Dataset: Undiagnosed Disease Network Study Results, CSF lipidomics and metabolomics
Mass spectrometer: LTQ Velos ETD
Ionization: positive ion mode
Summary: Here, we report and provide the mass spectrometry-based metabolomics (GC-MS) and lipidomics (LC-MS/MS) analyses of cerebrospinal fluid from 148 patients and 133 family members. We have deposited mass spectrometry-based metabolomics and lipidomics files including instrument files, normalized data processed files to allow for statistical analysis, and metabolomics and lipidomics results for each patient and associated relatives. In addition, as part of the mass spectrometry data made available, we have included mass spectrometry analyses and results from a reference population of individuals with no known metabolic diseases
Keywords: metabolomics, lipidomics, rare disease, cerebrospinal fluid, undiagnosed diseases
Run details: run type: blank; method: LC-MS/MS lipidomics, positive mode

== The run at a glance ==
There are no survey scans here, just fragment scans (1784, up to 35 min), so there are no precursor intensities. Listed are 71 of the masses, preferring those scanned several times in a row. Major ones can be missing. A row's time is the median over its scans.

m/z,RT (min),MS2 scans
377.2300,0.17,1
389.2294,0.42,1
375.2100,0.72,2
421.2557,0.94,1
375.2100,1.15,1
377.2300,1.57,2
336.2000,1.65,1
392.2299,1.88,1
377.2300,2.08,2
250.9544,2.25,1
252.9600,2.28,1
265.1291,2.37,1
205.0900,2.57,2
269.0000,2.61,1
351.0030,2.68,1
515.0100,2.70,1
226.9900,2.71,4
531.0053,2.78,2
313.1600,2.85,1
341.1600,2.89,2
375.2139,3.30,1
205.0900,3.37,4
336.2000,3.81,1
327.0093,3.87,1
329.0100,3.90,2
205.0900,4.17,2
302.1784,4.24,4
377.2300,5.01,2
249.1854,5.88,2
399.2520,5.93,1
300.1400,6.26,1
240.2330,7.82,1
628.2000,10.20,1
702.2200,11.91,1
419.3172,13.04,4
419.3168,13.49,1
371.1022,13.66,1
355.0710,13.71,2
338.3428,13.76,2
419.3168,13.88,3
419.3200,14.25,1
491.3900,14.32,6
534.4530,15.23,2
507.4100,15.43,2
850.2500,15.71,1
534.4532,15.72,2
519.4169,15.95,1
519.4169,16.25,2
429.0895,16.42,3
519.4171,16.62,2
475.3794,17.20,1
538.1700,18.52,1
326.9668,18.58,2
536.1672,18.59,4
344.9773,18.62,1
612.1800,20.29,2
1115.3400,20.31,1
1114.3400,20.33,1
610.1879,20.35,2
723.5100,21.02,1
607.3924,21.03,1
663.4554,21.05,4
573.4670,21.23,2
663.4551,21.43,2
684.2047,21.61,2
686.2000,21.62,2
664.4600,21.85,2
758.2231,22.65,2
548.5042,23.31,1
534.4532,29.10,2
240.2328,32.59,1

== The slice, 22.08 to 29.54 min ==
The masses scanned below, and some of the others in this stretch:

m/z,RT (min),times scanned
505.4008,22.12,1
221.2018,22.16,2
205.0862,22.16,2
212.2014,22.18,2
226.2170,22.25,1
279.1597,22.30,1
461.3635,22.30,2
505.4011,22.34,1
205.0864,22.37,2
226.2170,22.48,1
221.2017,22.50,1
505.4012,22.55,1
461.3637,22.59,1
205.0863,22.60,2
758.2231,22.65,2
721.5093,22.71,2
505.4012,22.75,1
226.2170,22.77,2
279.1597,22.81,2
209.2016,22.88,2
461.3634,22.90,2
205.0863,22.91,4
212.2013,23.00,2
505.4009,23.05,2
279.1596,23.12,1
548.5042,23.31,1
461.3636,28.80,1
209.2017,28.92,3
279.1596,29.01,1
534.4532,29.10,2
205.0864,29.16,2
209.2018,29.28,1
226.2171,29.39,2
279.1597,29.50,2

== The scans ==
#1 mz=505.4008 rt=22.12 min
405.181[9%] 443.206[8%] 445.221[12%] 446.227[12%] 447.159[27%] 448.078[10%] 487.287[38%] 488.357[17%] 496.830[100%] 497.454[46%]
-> Ion formula probably C30H53N2O4+. A better scan would help confirm this. Much of the strong signal is not assigned to this ion.

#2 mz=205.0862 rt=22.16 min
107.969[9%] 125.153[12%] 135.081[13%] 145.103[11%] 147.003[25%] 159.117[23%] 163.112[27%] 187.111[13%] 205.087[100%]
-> Ion formula probably C12H13O3+. A better scan would help confirm this.

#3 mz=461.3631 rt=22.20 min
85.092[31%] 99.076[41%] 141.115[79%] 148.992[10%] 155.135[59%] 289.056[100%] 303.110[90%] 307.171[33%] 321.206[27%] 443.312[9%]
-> Ion formula probably C29H49O4+. A better scan would help confirm this. Much of the strong signal is not assigned to this ion.

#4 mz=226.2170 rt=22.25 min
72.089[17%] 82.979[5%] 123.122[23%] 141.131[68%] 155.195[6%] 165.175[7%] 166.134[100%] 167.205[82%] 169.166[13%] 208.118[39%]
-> Ion formula probably C14H28NO+. A better scan would help confirm this.

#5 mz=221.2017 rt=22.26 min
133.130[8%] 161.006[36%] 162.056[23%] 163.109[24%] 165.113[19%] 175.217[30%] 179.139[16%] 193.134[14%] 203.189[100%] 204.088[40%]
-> No annotation.

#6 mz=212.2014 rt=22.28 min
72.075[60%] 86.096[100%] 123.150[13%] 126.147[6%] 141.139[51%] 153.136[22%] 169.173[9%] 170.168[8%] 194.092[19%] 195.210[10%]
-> C13H26NO+; most likely C13H25NO as [M+H]+. No structure assigned.

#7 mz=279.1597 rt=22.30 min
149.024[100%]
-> C16H23O4+; most likely C16H22O4 as [M+H]+. No structure assigned. Class: Benzene and substituted derivatives.
Candidates for C16H22O4 [M+H]+, with the chance of each:
  Diisobutyl phthalate, CC(C)COC(=O)c1ccccc1C(=O)OCC(C)C, p=26%
  Octyl hydrogen phthalate, CCCCCCCCOC(=O)c1ccccc1C(=O)O, p=6%
  Dibutyl phthalate, CCCCOC(=O)c1ccccc1C(=O)OCCCC, p=6%
  other, p=62%
Peak formulas, by exact mass:
  149.024 C8H5O3+

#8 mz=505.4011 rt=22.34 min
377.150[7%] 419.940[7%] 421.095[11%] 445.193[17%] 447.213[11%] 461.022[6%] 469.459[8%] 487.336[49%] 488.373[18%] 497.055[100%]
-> Ion formula probably C30H53N2O4+. A better scan would help confirm this.

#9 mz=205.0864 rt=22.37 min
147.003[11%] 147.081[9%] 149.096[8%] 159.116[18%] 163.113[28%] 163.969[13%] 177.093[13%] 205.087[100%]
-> Ion formula probably C12H13O3+. A better scan would help confirm this.

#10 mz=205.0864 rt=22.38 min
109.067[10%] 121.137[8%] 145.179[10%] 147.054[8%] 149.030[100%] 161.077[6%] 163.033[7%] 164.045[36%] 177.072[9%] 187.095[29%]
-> Ion formula probably C12H13O3+. A better scan would help confirm this. Much of the strong signal is not assigned to this ion.

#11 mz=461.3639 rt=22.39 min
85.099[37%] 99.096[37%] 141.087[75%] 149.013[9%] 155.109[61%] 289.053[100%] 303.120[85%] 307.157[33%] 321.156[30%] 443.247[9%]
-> Ion formula probably C29H49O4+. A better scan would help confirm this. Much of the strong signal is not assigned to this ion.

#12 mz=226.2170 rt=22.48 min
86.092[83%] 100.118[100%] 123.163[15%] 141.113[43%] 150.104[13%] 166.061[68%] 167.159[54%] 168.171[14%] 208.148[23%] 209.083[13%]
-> Ion formula probably C14H28NO+. A better scan would help confirm this. Much of the strong signal is not assigned to this ion.

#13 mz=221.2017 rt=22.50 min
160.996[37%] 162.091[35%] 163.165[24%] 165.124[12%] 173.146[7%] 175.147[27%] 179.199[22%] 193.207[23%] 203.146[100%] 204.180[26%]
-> Losses from the precursor: CO to 193.207.

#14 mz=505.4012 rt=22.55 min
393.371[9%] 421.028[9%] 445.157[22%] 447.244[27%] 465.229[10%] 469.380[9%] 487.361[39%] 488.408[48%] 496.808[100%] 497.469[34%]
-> Ion formula probably C30H53N2O4+. A better scan would help confirm this. Much of the strong signal is not assigned to this ion.

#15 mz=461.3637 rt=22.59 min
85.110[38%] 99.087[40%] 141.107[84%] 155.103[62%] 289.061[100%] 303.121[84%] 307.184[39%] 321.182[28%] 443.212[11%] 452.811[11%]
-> Ion formula probably C29H49O4+. A better scan would help confirm this. Much of the strong signal is not assigned to this ion.

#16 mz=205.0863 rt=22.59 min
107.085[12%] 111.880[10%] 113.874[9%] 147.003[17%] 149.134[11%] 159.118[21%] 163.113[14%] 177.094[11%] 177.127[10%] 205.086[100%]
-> Composition C12H13O3+; not identified further. A better scan would help confirm this.

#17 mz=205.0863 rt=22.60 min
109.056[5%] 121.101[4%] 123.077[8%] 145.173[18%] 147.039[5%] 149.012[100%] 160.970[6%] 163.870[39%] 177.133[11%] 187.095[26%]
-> Composition C12H13O3+; not identified further. A better scan would help confirm this. Much of the strong signal is not assigned to this ion.

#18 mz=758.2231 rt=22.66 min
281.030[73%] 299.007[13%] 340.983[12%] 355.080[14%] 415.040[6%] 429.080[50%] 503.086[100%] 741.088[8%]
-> Reads as siloxane background ion. A better scan would help confirm this.

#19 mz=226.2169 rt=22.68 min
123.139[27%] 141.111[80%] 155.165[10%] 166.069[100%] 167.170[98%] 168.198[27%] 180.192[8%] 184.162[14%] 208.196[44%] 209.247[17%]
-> Ion formula probably C14H28NO+. A better scan would help confirm this.

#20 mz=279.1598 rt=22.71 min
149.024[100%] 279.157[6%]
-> C16H23O4+; most likely C16H22O4 as [M+H]+. No structure assigned. Class: Benzene and substituted derivatives.
Candidates for C16H22O4 [M+H]+, with the chance of each:
  Octyl hydrogen phthalate, CCCCCCCCOC(=O)c1ccccc1C(=O)O, p=25%
  Diisobutyl phthalate, CC(C)COC(=O)c1ccccc1C(=O)OCC(C)C, p=6%
  Dibutyl phthalate, CCCCOC(=O)c1ccccc1C(=O)OCCCC, p=5%
  other, p=64%
Peak formulas, by exact mass:
  279.157 precursor
  149.024 C8H5O3+

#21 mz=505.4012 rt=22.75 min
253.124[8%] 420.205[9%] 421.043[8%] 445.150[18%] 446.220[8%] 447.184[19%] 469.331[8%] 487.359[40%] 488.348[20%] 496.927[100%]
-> Ion formula probably C30H53N2O4+. A better scan would help confirm this.

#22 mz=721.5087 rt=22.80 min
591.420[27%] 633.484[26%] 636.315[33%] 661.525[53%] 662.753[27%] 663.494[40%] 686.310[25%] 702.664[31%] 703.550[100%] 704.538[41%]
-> Not annotated.

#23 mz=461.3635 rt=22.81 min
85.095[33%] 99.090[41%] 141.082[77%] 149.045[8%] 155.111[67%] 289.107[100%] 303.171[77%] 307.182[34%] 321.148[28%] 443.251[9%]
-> Composition C29H49O4+; not identified further. A better scan would help confirm this. Much of the strong signal is not assigned to this ion.

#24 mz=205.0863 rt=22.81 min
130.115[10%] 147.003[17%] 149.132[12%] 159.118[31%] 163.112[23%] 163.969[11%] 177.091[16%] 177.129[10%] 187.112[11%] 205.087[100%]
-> Composition C12H13O3+; not identified further. A better scan would help confirm this.

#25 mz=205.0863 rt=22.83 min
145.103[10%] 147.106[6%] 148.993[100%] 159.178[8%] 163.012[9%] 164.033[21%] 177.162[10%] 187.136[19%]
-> Ion formula probably C12H13O3+. A better scan would help confirm this. Much of the strong signal is not assigned to this ion.

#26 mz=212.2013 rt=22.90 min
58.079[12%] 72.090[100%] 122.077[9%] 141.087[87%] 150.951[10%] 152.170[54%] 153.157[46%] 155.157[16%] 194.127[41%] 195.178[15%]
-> Ion formula probably C13H26NO+. A better scan would help confirm this. Much of the strong signal is not assigned to this ion.

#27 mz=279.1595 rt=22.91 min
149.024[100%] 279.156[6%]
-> C16H23O4+; most likely C16H22O4 as [M+H]+. No structure assigned. Class: Benzene and substituted derivatives.
Candidates for C16H22O4 [M+H]+, with the chance of each:
  Dibutyl phthalate, CCCCOC(=O)c1ccccc1C(=O)OCCCC, p=26%
  Diisobutyl phthalate, CC(C)COC(=O)c1ccccc1C(=O)OCC(C)C, p=6%
  Octyl hydrogen phthalate, CCCCCCCCOC(=O)c1ccccc1C(=O)O, p=5%
  other, p=63%
Peak formulas, by exact mass:
  149.024 C8H5O3+

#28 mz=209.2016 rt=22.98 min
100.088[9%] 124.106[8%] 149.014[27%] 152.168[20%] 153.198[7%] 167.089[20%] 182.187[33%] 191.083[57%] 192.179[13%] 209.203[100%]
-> Composition C13H25N2+; not identified further. A better scan would help confirm this.

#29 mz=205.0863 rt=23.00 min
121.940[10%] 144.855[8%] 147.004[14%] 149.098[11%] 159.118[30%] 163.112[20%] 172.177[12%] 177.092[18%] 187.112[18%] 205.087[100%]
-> Composition C12H13O3+; not identified further. A better scan would help confirm this.

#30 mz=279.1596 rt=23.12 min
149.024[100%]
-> C16H23O4+; most likely C16H22O4 as [M+H]+. No structure assigned. Class: Benzene and substituted derivatives.
Candidates for C16H22O4 [M+H]+, with the chance of each:
  Octyl hydrogen phthalate, CCCCCCCCOC(=O)c1ccccc1C(=O)O, p=25%
  Diisobutyl phthalate, CC(C)COC(=O)c1ccccc1C(=O)OCC(C)C, p=6%
  Dibutyl phthalate, CCCCOC(=O)c1ccccc1C(=O)OCCCC, p=5%
  other, p=64%
Peak formulas, by exact mass:
  149.024 C8H5O3+

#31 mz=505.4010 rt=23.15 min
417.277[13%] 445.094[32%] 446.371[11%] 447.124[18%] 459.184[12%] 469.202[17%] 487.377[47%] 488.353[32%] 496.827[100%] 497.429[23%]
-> Ion formula probably C30H53N2O4+. A better scan would help confirm this. Much of the strong signal is not assigned to this ion.

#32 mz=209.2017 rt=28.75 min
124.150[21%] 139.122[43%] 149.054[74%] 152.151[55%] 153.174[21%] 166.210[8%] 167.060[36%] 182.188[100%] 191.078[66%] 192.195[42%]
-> Reads as siloxane background ion. A better scan would help confirm this.

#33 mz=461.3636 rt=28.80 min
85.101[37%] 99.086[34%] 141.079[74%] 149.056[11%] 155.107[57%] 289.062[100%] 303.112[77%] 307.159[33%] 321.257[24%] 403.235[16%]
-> Ion formula probably C29H49O4+. Another ion of the same compound would help confirm this. Much of the strong signal is not assigned to this ion.

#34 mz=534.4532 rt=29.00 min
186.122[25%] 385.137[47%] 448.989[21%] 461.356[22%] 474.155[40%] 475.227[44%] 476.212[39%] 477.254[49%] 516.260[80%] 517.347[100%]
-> Ion formula probably C33H60NO4+. A better scan would help confirm this.

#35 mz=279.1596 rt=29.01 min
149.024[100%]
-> C16H23O4+; most likely C16H22O4 as [M+H]+. No structure assigned. Class: Benzene and substituted derivatives.
Candidates for C16H22O4 [M+H]+, with the chance of each:
  Octyl hydrogen phthalate, CCCCCCCCOC(=O)c1ccccc1C(=O)O, p=25%
  Diisobutyl phthalate, CC(C)COC(=O)c1ccccc1C(=O)OCC(C)C, p=6%
  Dibutyl phthalate, CCCCOC(=O)c1ccccc1C(=O)OCCCC, p=5%
  other, p=64%
Peak formulas, by exact mass:
  149.024 C8H5O3+

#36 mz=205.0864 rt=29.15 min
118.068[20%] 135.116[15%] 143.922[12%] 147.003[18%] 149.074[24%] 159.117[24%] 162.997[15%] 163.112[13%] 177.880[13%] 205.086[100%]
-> Ion formula probably C12H13O3+. A better scan would help confirm this.

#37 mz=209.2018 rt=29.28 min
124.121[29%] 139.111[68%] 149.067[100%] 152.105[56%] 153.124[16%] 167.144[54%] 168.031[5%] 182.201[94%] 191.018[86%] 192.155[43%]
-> Composition C13H25N2+; not identified further. A better scan would help confirm this.

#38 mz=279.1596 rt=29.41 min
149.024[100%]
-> C16H23O4+; most likely C16H22O4 as [M+H]+. No structure assigned. Class: Benzene and substituted derivatives.
Candidates for C16H22O4 [M+H]+, with the chance of each:
  Dibutyl phthalate, CCCCOC(=O)c1ccccc1C(=O)OCCCC, p=26%
  Octyl hydrogen phthalate, CCCCCCCCOC(=O)c1ccccc1C(=O)O, p=6%
  Diisobutyl phthalate, CC(C)COC(=O)c1ccccc1C(=O)OCC(C)C, p=6%
  other, p=62%
Peak formulas, by exact mass:
  149.024 C8H5O3+

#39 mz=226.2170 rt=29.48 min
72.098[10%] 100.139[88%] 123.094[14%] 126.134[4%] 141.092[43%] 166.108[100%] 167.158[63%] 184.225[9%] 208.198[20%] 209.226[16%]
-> Ion formula probably C14H28NO+. A better scan would help confirm this.

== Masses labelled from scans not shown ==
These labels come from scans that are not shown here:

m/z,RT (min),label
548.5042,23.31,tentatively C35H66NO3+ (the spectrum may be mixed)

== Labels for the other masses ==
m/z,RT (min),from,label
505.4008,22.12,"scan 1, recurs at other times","tentatively C30H53N2O4+ (the spectrum may be mixed) (perhaps background, or a peak's tail)"
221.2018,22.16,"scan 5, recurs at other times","unknown (perhaps background, or a peak's tail)"
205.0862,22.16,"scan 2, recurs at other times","tentatively C12H13O3+ (perhaps background, or a peak's tail)"
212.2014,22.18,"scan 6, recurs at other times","probably C13H25NO [M+H]+ (perhaps background, or a peak's tail)"
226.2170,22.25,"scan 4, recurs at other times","tentatively C14H28NO+ (perhaps background, or a peak's tail)"
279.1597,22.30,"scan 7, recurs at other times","probably C16H22O4 [M+H]+ (perhaps background, or a peak's tail)"
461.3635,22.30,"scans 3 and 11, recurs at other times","tentatively C29H49O4+ (the spectrum may be mixed) (perhaps background, or a peak's tail)"
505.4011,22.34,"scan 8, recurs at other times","tentatively C30H53N2O4+ (perhaps background, or a peak's tail)"
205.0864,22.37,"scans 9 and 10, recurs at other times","tentatively C12H13O3+ (perhaps background, or a peak's tail)"
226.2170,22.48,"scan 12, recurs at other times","tentatively C14H28NO+ (the spectrum may be mixed) (perhaps background, or a peak's tail)"
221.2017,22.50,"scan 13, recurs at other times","unknown (perhaps background, or a peak's tail)"
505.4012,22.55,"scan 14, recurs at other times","tentatively C30H53N2O4+ (the spectrum may be mixed) (perhaps background, or a peak's tail)"
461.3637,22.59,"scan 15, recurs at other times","tentatively C29H49O4+ (the spectrum may be mixed) (perhaps background, or a peak's tail)"
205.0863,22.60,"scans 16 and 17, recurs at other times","probably C12H13O3+ (perhaps background, or a peak's tail)"
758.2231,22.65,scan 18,probably a siloxane background ion
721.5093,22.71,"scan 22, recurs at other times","unknown (perhaps background, or a peak's tail)"
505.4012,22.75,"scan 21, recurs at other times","tentatively C30H53N2O4+ (perhaps background, or a peak's tail)"
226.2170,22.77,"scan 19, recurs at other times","tentatively C14H28NO+ (perhaps background, or a peak's tail)"
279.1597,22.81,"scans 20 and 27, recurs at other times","probably C16H22O4 [M+H]+ (perhaps background, or a peak's tail)"
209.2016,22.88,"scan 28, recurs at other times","probably C13H25N2+ (perhaps background, or a peak's tail)"
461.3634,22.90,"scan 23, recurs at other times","probably C29H49O4+ (the spectrum may be mixed) (perhaps background, or a peak's tail)"
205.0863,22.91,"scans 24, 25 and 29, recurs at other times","probably C12H13O3+ (perhaps background, or a peak's tail)"
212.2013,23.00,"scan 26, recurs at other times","tentatively C13H26NO+ (the spectrum may be mixed) (perhaps background, or a peak's tail)"
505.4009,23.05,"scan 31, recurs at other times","tentatively C30H53N2O4+ (the spectrum may be mixed) (perhaps background, or a peak's tail)"
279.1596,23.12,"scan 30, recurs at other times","probably C16H22O4 [M+H]+ (perhaps background, or a peak's tail)"
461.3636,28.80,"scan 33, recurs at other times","tentatively C29H49O4+ (the spectrum may be mixed) (perhaps background, or a peak's tail)"
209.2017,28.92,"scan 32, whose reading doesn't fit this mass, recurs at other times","unknown (perhaps background, or a peak's tail)"
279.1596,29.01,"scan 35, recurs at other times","probably C16H22O4 [M+H]+ (perhaps background, or a peak's tail)"
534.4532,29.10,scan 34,tentatively C33H60NO4+
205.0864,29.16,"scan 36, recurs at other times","tentatively C12H13O3+ (perhaps background, or a peak's tail)"
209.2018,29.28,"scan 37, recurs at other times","probably C13H25N2+ (perhaps background, or a peak's tail)"
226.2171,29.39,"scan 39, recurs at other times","tentatively C14H28NO+ (perhaps background, or a peak's tail)"
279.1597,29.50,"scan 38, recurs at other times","probably C16H22O4 [M+H]+ (perhaps background, or a peak's tail)"